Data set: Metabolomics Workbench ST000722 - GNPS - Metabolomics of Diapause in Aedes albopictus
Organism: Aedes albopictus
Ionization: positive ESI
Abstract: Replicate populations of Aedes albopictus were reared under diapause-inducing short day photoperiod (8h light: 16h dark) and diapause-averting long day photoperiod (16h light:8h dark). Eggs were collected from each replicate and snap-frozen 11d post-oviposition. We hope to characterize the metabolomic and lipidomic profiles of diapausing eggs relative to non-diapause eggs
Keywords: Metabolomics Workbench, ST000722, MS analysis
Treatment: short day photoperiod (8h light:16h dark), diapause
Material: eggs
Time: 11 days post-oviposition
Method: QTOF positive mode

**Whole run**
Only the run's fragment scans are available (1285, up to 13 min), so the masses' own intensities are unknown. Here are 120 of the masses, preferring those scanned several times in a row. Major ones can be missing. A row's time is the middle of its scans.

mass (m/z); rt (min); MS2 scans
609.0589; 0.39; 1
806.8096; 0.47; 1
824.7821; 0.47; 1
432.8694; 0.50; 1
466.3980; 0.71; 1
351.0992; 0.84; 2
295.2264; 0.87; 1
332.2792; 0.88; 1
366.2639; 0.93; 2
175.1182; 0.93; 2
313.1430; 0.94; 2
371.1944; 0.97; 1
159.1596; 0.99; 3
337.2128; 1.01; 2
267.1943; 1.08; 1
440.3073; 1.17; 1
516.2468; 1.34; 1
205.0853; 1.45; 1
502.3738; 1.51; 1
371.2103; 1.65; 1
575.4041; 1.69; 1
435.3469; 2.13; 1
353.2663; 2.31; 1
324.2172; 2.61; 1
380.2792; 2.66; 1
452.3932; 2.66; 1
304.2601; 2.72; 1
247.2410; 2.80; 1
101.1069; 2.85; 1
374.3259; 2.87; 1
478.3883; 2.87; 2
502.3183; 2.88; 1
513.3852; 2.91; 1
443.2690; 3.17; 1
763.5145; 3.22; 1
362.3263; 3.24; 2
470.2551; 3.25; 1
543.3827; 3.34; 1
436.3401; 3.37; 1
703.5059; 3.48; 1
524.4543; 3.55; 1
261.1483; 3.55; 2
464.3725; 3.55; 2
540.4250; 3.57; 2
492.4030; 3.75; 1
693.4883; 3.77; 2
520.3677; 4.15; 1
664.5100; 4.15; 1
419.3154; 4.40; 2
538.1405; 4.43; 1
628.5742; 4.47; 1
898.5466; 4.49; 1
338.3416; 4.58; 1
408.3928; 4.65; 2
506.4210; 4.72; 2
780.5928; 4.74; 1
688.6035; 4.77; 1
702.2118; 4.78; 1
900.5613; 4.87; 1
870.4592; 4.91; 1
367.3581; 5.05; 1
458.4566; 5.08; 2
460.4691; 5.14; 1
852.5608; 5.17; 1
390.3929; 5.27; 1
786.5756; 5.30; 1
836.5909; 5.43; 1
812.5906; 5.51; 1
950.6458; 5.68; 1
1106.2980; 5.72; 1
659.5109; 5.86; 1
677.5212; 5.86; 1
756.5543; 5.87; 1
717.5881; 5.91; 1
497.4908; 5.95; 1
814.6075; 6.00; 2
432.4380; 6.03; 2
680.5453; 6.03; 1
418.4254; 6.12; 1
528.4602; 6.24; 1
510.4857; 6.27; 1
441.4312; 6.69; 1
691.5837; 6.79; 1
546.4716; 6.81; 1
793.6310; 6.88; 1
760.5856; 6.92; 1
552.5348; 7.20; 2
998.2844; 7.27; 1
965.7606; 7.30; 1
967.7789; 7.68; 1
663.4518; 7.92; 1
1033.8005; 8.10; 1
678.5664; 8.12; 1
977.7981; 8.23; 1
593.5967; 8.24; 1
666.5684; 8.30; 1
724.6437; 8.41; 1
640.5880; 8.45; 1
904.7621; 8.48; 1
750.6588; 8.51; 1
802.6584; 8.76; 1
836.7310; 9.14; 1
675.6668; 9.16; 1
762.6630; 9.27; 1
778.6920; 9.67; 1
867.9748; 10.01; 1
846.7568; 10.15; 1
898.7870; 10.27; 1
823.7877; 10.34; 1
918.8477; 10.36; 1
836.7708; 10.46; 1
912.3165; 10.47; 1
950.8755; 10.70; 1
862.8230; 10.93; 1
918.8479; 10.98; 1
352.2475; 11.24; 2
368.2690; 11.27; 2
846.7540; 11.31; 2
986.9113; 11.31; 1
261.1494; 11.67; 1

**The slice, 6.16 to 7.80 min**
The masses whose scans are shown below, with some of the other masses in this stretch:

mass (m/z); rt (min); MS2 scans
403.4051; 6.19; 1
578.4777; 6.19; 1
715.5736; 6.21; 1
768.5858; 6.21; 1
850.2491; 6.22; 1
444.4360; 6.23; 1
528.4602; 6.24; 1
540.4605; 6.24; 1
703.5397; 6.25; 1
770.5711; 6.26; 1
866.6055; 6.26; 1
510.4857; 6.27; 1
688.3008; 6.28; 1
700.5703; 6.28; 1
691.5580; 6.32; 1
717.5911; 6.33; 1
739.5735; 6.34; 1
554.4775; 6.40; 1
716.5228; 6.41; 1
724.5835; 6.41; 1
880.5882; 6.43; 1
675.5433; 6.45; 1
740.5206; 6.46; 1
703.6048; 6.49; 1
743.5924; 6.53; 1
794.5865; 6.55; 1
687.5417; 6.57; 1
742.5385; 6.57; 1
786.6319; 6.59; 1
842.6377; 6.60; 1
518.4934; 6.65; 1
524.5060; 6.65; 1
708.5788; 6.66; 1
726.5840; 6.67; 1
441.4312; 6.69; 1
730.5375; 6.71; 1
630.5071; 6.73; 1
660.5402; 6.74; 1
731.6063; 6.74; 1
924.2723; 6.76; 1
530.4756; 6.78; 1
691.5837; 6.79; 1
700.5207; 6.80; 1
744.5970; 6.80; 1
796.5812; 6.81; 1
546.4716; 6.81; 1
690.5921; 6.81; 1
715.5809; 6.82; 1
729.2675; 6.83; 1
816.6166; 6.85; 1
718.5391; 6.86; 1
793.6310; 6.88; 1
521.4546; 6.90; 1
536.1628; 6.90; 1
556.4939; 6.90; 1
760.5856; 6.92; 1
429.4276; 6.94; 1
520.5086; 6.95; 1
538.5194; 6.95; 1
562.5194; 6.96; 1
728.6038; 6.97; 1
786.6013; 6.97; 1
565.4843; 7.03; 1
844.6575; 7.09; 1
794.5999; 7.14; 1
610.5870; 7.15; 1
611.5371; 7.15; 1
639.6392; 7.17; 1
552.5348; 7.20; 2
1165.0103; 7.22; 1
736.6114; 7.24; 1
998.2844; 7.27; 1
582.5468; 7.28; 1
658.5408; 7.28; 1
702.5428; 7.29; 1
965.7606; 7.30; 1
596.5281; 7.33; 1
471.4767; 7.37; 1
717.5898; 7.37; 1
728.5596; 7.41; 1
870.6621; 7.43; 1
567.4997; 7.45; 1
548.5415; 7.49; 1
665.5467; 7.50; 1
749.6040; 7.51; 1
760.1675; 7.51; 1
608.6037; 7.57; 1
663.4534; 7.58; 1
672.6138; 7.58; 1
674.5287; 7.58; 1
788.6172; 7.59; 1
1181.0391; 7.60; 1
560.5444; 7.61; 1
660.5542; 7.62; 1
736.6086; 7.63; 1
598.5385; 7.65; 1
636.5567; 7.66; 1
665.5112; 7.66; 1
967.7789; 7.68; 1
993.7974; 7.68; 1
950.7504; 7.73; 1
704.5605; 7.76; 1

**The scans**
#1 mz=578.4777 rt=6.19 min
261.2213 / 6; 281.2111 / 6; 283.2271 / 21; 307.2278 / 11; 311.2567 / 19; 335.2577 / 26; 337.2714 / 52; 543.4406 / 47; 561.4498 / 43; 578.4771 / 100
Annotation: [M+NH4]+ of DG 32:4, C35H60O5 (rule-based lipid annotation).
Fragment ions:
261.2213 = C18H29O+
281.2111 = C17H29O3+
283.2271 = C17H31O3+
307.2278 = C19H31O3+
311.2567 = C19H35O3+
335.2577 = C21H35O3+
337.2714 = C21H37O3+
543.4406 = C35H59O4+ (loss of H2O + NH3)
561.4498 = C35H61O5+ (loss of NH3)
578.4771 = precursor

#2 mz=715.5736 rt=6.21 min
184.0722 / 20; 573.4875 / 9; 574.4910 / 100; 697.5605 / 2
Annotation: Ion formula probably C40H80N2O6P+.

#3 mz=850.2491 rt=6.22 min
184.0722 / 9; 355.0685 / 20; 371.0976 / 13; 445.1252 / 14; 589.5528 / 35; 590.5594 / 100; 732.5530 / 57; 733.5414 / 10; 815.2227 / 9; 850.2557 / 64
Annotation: Reads as siloxane background ion. A better scan would help confirm this.

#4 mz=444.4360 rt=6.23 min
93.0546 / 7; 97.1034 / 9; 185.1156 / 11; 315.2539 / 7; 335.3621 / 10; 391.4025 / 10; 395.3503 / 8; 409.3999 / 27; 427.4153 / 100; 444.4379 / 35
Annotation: Neutral losses: H2O + NH3 to 409.3999. Low-mass fragments fit 93.0546 C3H9O3+. No confident formula. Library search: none.

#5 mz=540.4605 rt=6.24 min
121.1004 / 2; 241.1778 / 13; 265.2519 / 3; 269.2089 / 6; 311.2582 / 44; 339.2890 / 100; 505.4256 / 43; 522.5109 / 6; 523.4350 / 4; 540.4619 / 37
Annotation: Level 3: DG 29:2 | C32H58O5 | [M+NH4]+. Sum composition; the individual chains are not resolved.
Fragment ions:
311.2582 = C19H35O3+
339.2890 = C21H39O3+
505.4256 = C32H57O4+ (loss of H2O + NH3)
523.4350 = C32H59O5+ (loss of NH3)
540.4619 = precursor

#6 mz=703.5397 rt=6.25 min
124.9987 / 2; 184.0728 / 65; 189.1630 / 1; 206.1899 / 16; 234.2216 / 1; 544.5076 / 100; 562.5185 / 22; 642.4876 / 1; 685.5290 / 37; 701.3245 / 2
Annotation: Ion formula probably C38H76N2O7P+. Class: Organic phosphoric acids and derivatives.
Fragment ions:
184.0728 = C5H15NO4P+
206.1899 = C14H24N+
544.5076 = C36H66NO2+
562.5185 = C36H68NO3+ (loss of C2H8NO4P)
685.5290 = C38H74N2O6P+ (loss of H2O)

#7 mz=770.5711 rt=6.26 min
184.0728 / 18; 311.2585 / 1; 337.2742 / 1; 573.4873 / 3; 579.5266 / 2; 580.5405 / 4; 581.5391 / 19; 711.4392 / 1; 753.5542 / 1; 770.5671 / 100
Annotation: Formula only (level 4): ion C43H81NO8P+; adduct uncertain.
Fragment ions:
184.0728 = C5H15NO4P+
311.2585 = C19H35O3+
337.2742 = C21H37O3+
573.4873 = C37H65O4+ (loss of C6H16NO4P)
770.5671 = precursor

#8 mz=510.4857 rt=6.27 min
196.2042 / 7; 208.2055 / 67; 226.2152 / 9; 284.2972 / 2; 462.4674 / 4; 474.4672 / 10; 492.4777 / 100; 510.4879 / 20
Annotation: Ion C32H64NO3+, likely [M+H]+ of C32H63NO3; structure open. Class: Sphingolipids.
Fragment ions:
208.2055 = C14H26N+
226.2152 = C14H28NO+
474.4672 = C32H60NO+ (loss of 2 H2O)
492.4777 = C32H62NO2+ (loss of H2O)
510.4879 = precursor

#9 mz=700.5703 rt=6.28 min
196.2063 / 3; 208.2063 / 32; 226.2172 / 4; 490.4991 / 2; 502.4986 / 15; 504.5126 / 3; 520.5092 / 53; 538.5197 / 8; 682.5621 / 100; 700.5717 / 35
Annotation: Likely the lipid HexCer 34:1;O2 (C40H77NO8, [M+H]+).
Fragment ions:
208.2063 = C14H26N+
226.2172 = C14H28NO+
502.4986 = C34H64NO+ (loss of C6H14O7)
520.5092 = C34H66NO2+ (loss of C6H12O6)
538.5197 = C34H68NO3+ (loss of C6H10O5)
682.5621 = C40H76NO7+ (loss of H2O)
700.5717 = precursor

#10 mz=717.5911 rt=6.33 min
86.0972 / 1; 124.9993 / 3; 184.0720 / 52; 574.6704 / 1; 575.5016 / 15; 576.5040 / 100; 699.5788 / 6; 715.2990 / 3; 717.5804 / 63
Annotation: Lipid: SM 35:1;O2 (C40H81N2O6P, [M+H]+). Sum composition; the individual chains are not resolved.
Fragment ions:
184.0720 = C5H15NO4P+
699.5788 = C40H80N2O5P+ (loss of H2O)

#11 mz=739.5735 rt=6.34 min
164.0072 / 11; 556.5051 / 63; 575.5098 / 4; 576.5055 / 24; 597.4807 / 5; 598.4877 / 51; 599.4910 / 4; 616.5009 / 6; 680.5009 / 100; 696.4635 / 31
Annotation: Elutes with scan 10, and together they fit one molecule, C40H81N2O6P, as [M+H]+ there and [M+Na]+ here. So this ion is probably C40H81N2NaO6P+.
Fragment ions:
164.0072 = C2H8NNaO4P+
616.5009 = C33H72NNaO5P+ (loss of C7H9NO)
680.5009 = C37H72NNaO6P+ (loss of C3H9N)

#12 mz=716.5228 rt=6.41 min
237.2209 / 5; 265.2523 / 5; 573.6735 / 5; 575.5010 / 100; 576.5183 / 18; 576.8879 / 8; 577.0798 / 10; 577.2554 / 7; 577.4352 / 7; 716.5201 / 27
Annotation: [M+H]+ of PE 34:2, C39H74NO8P (rule-based lipid annotation). Only the total of carbons and double bonds is known.
Fragment ions:
237.2209 = C16H29O+
265.2523 = C18H33O+
575.5010 = C37H67O4+ (loss of C2H8NO4P)
716.5201 = precursor

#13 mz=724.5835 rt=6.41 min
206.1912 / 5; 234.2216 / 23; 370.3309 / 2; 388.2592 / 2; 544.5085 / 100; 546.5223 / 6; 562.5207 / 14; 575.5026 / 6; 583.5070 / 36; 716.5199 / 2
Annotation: Tentative formulas, best first: C41H78N3O7+ 0.09. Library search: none.

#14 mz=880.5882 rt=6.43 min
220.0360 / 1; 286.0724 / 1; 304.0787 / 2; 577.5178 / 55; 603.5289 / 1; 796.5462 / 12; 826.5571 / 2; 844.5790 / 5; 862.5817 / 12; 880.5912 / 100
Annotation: [M+H]+ of C45H86NO13P; a weak lead is CCCCCCCCC=CCCCCCCCC(=O)OC(COC(=O)CCCCCCCCCCCCCCC)COP(=O)(O)OCCNCC1(O)OCC(O)C(O)C1O or something close to it. Class: Glycerophospholipids.
Fragment ions:
577.5178 = C37H69O4+
796.5462 = C44H79NO9P+
862.5817 = C45H85NO12P+ (loss of H2O)
880.5912 = precursor
Ranked candidates for C45H86NO13P [M+H]+:
CCCCCCCCC=CCCCCCCCC(=O)OC(COC(=O)CCCCCCCCCCCCCCC)COP(=O)(O)OCCNCC1(O)OCC(O)C(O)C1O (0.41)
not listed (0.59)

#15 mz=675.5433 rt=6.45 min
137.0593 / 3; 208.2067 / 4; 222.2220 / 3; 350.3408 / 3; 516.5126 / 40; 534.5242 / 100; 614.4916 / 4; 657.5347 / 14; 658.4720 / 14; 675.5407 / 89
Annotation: [M+H]+ of PE-Cer 35:1;O2, C37H75N2O6P.
Fragment ions:
208.2067 = C14H26N+
516.5126 = C35H66NO+
534.5242 = C35H68NO2+ (loss of C2H8NO4P)
614.4916 = C35H69NO5P+ (loss of C2H7NO)
657.5347 = C37H74N2O5P+ (loss of H2O)
675.5407 = precursor

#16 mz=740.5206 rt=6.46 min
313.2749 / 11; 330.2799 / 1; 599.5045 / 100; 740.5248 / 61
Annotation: Ion formula C41H75NO8P+; adduct and structure open. Class: Glycerophospholipids.
Fragment ions:
313.2749 = C19H37O3+
599.5045 = C39H67O4+ (loss of C2H8NO4P)
740.5248 = precursor

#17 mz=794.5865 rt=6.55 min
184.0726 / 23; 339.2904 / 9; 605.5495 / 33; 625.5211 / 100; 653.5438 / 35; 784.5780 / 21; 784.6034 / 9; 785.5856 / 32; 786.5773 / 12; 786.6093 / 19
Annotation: Formula only (level 4): ion C42H85NO10P+; adduct uncertain.
Fragment ions:
184.0726 = C5H15NO4P+
339.2904 = C21H39O3+
605.5495 = C39H73O4+
625.5211 = C41H69O4+
653.5438 = C36H78O7P+ (loss of C6H7NO3)

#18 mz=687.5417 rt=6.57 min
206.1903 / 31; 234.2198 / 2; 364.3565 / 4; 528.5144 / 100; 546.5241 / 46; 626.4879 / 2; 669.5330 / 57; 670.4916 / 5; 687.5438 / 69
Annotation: Likely the lipid PE-Cer 36:2;O2 (C38H75N2O6P, [M+H]+).
Fragment ions:
206.1903 = C14H24N+
528.5144 = C36H66NO+
546.5241 = C36H68NO2+ (loss of C2H8NO4P)
669.5330 = C38H74N2O5P+ (loss of H2O)
687.5438 = precursor

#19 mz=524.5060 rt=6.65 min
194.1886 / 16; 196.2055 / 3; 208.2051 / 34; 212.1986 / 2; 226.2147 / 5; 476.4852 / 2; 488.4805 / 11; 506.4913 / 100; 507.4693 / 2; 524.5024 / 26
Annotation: Ion formula probably C33H66NO3+.
Fragment ions:
208.2051 = C14H26N+
488.4805 = C33H62NO+ (loss of 2 H2O)
506.4913 = C33H64NO2+ (loss of H2O)
524.5024 = precursor

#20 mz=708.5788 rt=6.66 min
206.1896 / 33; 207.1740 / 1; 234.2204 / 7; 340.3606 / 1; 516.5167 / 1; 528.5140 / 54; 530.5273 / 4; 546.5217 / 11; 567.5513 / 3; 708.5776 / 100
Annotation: Likely the lipid HexCer 36:2;O2 (C42H79NO8, [M+H-H2O]+).
Fragment ions:
206.1896 = C14H24N+
234.2204 = C16H28N+
528.5140 = C36H66NO+ (loss of C6H12O6)
530.5273 = C36H68NO+ (loss of C6H10O6)
546.5217 = C36H68NO2+ (loss of C6H10O5)
567.5513 = C40H71O+ (loss of C2H7NO6)
708.5776 = precursor

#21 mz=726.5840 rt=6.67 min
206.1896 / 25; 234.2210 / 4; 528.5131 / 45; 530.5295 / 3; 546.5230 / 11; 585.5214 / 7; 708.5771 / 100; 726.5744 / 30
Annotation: Comes out with scan 20, and the two masses fit one molecule, C42H79NO8, as [M+H-H2O]+ there and [M+H]+ here. From this scan alone: Tentative formulas, best first: C42H80NO8+ 0.75; C40H81NNaO8+ 0.13. If right, neutral C42H79NO8, [M+H]+. If C42H80NO8+: assigned ions: 708.5771 C42H78NO7+, 585.5214 C39H69O3+, 546.5230 C36H68NO2+, 528.5131 C36H66NO+, 234.2210 C16H28N+, 206.1896 C14H24N+. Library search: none.

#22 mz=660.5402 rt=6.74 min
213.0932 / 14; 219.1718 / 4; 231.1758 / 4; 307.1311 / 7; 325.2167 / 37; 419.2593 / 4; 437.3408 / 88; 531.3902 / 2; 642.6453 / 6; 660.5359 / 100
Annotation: Ion C44H70NO3+, likely [M+NH4]+ of C44H66O3; structure open.
Fragment ions:
307.1311 = C20H19O3+
325.2167 = C22H29O2+
419.2593 = C28H35O3+
437.3408 = C30H45O2+
660.5359 = precursor
Ranked candidates for C44H66O3 [M+NH4]+:
CC(C)(C)CC(C)(C)c1ccc(O)c(Cc2cc(C(C)(C)CC(C)(C)C)cc(Cc3cc(C(C)(C)CC(C)(C)C)ccc3O)c2O)c1 (0.20)
2,6-bis[(2-hydroxy-5-octylphenyl)methyl]-4-octylphenol, CCCCCCCCc1ccc(O)c(Cc2cc(CCCCCCCC)cc(Cc3cc(CCCCCCCC)ccc3O)c2O)c1 (0.03)
CC(C)(C)CC(C)(C)c1ccc(OC(C)(Oc2ccc(C(C)(C)CC(C)(C)C)cc2)Oc2ccc(C(C)(C)CC(C)(C)C)cc2)cc1 (0.03)
not listed (0.74)

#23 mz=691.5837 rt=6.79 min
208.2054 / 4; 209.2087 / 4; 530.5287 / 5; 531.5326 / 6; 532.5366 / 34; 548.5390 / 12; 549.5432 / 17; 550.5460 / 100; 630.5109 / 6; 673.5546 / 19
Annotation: Reads as inorganic or metal-containing ion.

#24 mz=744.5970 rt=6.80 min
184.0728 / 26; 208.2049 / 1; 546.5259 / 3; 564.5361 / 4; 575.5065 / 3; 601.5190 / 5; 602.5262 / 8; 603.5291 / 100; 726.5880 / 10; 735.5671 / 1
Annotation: Neutral losses: H2O to 726.5880. Tentative formulas, best first: C41H83N3O6P+ 0.26. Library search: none.

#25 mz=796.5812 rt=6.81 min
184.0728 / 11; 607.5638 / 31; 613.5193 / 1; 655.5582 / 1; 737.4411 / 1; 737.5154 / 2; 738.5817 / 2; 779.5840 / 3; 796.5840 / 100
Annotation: Ion formula probably C45H83NO8P+.
Fragment ions:
184.0728 = C5H15NO4P+
607.5638 = C39H75O4+ (loss of C6H8NO4P)
613.5193 = C40H69O4+ (loss of C5H14NO4P)
738.5817 = C43H81NO6P+ (loss of C2H2O2)
796.5840 = precursor

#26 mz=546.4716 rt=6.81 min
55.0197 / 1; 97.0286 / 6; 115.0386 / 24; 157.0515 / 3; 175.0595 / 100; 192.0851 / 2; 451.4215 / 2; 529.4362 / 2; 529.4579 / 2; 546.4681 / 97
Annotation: Low-mass fragments fit 115.0386 C5H7O3+, 97.0286 C5H5O2+. No confident formula. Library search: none.

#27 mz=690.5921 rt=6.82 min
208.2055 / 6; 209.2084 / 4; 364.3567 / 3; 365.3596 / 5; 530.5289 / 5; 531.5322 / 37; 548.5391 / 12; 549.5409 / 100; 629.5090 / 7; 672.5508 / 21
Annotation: Reads as inorganic or metal-containing ion.

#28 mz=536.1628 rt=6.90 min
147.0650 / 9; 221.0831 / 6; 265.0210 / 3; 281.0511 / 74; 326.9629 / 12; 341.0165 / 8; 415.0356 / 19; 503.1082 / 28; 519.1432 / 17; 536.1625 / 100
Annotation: Reads as siloxane background ion.

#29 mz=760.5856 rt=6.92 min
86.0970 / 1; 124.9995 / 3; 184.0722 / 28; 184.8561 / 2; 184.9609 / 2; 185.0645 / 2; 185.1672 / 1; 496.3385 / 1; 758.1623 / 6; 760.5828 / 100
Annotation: phosphatidylcholine; PC 34:1; C42H82NO8P; [M+H]+.
Fragment ions:
86.0970 = C5H12N+
124.9995 = C2H6O4P+
184.0722 = C5H15NO4P+
496.3385 = C24H51NO7P+
760.5828 = precursor

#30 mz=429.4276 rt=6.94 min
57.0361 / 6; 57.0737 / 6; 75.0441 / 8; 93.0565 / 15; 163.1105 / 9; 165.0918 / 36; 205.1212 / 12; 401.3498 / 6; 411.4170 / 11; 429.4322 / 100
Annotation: Ion formula C27H57O3+; adduct and structure open. A better scan would help confirm this.

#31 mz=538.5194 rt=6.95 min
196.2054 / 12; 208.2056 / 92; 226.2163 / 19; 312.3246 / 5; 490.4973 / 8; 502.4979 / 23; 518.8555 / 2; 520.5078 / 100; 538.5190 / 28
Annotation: A weak lead: Cer 34:1;O2, C34H67NO3, [M+H]+.
Fragment ions:
196.2054 = C13H26N+
208.2056 = C14H26N+
226.2163 = C14H28NO+
312.3246 = C20H42NO+
490.4973 = C33H64NO+ (loss of CH4O2)
502.4979 = C34H64NO+ (loss of 2 H2O)
520.5078 = C34H66NO2+ (loss of H2O)
538.5190 = precursor

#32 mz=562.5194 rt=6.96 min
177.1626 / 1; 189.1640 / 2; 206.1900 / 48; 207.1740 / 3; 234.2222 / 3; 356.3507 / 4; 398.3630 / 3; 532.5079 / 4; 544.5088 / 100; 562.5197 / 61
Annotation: A weak lead: Cer 36:3;O2, C36H67NO3, [M+H]+.
Fragment ions:
206.1900 = C14H24N+
356.3507 = C22H46NO2+
532.5079 = C35H66NO2+ (loss of CH2O)
544.5088 = C36H66NO2+ (loss of H2O)
562.5197 = precursor

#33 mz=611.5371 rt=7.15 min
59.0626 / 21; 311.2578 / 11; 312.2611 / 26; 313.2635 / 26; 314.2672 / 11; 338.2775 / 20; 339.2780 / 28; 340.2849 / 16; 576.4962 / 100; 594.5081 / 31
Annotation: Neutral losses: NH3 to 594.5081. Tentative formulas, best first: C36H71N2O5+ 0.78. If right, neutral C36H67NO5, [M+NH4]+. If C36H71N2O5+: fragments: 594.5081 C36H68NO5+, 576.4962 C36H66NO4+, 340.2849 C20H38NO3+, 313.2635 C21H33N2+, 311.2578 C19H35O3+. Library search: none.

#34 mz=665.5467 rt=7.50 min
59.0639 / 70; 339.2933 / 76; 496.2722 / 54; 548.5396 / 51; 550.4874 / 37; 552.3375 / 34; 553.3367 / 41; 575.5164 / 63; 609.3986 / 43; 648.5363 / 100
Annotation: Ion formula C39H73N2O6+; adduct and structure open. This ion alone may not settle the call.

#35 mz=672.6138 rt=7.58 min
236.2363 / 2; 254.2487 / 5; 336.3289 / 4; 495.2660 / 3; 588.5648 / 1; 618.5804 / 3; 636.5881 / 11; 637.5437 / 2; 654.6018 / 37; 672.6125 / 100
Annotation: Neutral losses: H2O to 654.6018. Tentative formulas, best first: C40H82NO6+ 0.97. If right, neutral C40H81NO6, [M+H]+. If C40H82NO6+: fragments: 654.6018 C40H80NO5+, 636.5881 C40H78NO4+, 618.5804 C40H76NO3+, 254.2487 C16H32NO+, 236.2363 C16H30N+. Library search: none.

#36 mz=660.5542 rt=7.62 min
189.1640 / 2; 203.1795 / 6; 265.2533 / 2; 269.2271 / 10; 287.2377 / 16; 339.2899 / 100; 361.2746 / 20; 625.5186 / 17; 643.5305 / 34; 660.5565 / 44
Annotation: Level 3: DG 18:1_20:4 | C41H70O5 | [M+NH4]+.
Fragment ions:
203.1795 = C15H23+
269.2271 = C20H29+
287.2377 = C20H31O+
339.2899 = C21H39O3+
361.2746 = C23H37O3+
625.5186 = C41H69O4+ (loss of H2O + NH3)
643.5305 = C41H71O5+ (loss of NH3)
660.5565 = precursor

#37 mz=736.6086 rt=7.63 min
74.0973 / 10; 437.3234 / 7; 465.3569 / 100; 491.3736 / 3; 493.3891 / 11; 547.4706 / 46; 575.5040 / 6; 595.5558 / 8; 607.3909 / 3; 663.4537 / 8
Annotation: Ion C44H82NO7+, likely [M+NH4]+ of C44H78O7; structure open.
Fragment ions:
437.3234 = C26H45O5+
465.3569 = C28H49O5+
493.3891 = C30H53O5+
547.4706 = C35H63O4+ (loss of C9H19NO3)
575.5040 = C37H67O4+ (loss of C7H15NO3)

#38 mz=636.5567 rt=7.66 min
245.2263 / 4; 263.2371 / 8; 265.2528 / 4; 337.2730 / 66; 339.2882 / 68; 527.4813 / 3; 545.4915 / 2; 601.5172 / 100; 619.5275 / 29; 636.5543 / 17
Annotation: Lipid: DG 18:1_18:2 (C39H70O5, [M+NH4]+). Double-bond positions are not determined.
Fragment ions:
245.2263 = C18H29+
263.2371 = C18H31O+
265.2528 = C18H33O+
337.2730 = C21H37O3+
339.2882 = C21H39O3+
601.5172 = C39H69O4+ (loss of H2O + NH3)
619.5275 = C39H71O5+ (loss of NH3)
636.5543 = precursor

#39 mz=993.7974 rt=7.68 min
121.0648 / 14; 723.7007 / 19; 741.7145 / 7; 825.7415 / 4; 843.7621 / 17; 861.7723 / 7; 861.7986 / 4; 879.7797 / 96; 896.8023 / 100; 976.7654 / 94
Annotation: Neutral losses: NH3 to 976.7654. Low-mass fragments fit 121.0648 C8H9O+. No confident formula. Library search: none.

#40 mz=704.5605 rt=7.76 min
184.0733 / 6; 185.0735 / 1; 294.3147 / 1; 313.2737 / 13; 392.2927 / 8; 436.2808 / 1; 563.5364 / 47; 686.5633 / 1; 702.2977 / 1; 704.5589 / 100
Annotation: Ion formula C39H79NO7P+; adduct and structure open. Class: Glycerophospholipids. A better scan would help confirm this.
Fragment ions:
184.0733 = C5H15NO4P+
313.2737 = C19H37O3+
392.2927 = C20H43NO4P+
563.5364 = C37H71O3+ (loss of C2H8NO4P)
704.5589 = precursor

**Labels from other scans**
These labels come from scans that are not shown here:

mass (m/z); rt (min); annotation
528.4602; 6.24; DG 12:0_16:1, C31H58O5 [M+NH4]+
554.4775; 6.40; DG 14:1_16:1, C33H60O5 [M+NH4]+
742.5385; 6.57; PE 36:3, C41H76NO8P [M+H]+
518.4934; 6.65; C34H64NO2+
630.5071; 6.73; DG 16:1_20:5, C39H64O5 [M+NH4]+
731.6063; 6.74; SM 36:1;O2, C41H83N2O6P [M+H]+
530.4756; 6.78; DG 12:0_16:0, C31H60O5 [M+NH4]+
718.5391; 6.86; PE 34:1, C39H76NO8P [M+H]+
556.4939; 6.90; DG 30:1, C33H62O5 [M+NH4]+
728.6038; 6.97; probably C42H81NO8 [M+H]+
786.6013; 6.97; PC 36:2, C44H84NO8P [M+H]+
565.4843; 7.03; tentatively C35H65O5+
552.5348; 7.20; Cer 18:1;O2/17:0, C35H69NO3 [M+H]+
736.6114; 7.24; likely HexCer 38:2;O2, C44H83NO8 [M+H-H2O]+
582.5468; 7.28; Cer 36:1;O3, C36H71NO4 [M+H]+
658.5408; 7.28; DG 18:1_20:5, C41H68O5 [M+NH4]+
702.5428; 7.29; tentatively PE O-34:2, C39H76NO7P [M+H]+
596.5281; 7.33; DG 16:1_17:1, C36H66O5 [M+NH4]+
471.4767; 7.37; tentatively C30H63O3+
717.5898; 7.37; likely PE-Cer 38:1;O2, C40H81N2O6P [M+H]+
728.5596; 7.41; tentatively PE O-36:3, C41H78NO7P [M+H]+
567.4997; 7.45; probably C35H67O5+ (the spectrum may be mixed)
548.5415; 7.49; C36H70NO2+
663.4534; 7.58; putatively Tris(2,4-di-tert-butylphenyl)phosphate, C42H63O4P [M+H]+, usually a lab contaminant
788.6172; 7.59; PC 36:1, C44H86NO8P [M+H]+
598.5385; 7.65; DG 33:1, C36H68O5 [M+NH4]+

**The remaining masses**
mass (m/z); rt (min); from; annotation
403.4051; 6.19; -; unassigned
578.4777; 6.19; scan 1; DG 32:4, C35H60O5 [M+NH4]+
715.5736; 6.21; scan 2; tentatively C40H80N2O6P+
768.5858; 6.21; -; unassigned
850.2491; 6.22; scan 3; probably a siloxane background ion
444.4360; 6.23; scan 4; unassigned
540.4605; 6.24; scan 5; DG 29:2, C32H58O5 [M+NH4]+
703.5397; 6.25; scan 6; tentatively C38H76N2O7P+
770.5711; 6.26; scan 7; C43H81NO8P+
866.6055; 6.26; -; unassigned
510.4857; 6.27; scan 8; probably C32H63NO3 [M+H]+
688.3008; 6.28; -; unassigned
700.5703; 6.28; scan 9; likely HexCer 34:1;O2, C40H77NO8 [M+H]+
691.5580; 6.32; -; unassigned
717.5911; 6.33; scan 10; SM 35:1;O2, C40H81N2O6P [M+H]+
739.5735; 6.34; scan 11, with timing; probably [M+Na]+ of the molecule that gives 717.5911 (SM 35:1;O2)
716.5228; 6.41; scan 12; PE 34:2, C39H74NO8P [M+H]+
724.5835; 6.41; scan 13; unassigned
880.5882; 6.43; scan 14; tentatively CCCCCCCCC=CCCCCCCCC(=O)OC(COC(=O)CCCCCCCCCCCCCCC)COP(=O)(O)OCCNCC1(O)OCC(O)C(O)C1O or an isomer, C45H86NO13P [M+H]+
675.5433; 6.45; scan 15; PE-Cer 35:1;O2, C37H75N2O6P [M+H]+
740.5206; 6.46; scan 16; C41H75NO8P+
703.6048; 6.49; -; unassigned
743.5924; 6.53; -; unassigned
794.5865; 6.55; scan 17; C42H85NO10P+
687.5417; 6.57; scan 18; likely PE-Cer 36:2;O2, C38H75N2O6P [M+H]+
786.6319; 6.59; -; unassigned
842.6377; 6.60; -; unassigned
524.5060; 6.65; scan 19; tentatively C33H66NO3+
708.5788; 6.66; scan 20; likely HexCer 36:2;O2, C42H79NO8 [M+H-H2O]+
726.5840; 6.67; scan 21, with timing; probably [M+H]+ of the molecule that gives 708.5788 (likely HexCer 36:2;O2)
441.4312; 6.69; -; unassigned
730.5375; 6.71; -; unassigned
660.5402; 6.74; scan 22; probably C44H66O3 [M+NH4]+
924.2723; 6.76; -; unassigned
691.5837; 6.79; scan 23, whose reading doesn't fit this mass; unassigned
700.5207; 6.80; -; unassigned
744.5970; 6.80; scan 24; unassigned
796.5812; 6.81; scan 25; tentatively C45H83NO8P+
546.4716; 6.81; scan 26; unassigned
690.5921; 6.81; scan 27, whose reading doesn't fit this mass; unassigned
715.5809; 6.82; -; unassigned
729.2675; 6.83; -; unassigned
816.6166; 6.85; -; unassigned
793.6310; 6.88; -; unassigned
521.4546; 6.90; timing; probably [M+H-H2O]+ of the molecule that gives 556.4939 (DG 30:1)
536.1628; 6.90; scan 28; probably a siloxane background ion
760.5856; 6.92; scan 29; PC 34:1, C42H82NO8P [M+H]+
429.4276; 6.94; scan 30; probably C27H57O3+
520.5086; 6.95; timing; probably [M+H-H2O]+ of the molecule that gives 538.5194 (tentatively Cer 34:1;O2)
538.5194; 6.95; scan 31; tentatively Cer 34:1;O2, C34H67NO3 [M+H]+
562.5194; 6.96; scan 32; tentatively Cer 36:3;O2, C36H67NO3 [M+H]+
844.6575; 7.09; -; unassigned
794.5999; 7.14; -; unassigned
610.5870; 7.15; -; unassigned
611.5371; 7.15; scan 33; unassigned
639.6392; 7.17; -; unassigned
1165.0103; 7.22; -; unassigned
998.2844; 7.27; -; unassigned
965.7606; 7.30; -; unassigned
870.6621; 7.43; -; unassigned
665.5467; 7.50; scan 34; probably C39H73N2O6+
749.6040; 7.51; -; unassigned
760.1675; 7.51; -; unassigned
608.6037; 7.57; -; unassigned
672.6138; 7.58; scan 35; unassigned
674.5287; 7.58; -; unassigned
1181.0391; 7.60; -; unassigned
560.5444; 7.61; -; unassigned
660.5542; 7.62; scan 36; DG 18:1_20:4, C41H70O5 [M+NH4]+
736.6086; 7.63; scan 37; probably C44H78O7 [M+NH4]+
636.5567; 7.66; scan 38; DG 18:1_18:2, C39H70O5 [M+NH4]+
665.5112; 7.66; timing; probably [M+Na]+ of the molecule that gives 660.5542 (DG 18:1_20:4)
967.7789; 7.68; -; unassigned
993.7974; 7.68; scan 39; unassigned
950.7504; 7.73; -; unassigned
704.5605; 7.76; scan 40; probably C39H79NO7P+

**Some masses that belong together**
- At 6.33 min, 2 masses probably come from one molecule, SM 35:1;O2 (C40H81N2O6P): 717.5911 [M+H]+ and 739.5735 [M+Na]+.
- At 6.66 min, 2 masses probably come from one molecule, likely HexCer 36:2;O2 (C42H79NO8): 708.5788 [M+H-H2O]+ and 726.5840 [M+H]+.
- At 6.90 min, 2 masses probably come from one molecule, DG 30:1 (C33H62O5): 556.4939 [M+NH4]+ and 521.4546 [M+H-H2O]+.
- At 6.95 min, 2 masses probably come from one molecule, tentatively Cer 34:1;O2 (C34H67NO3): 538.5194 [M+H]+ and 520.5086 [M+H-H2O]+.
- At 7.62 min, 2 masses probably come from one molecule, DG 18:1_20:4 (C41H70O5): 660.5542 [M+NH4]+ and 665.5112 [M+Na]+.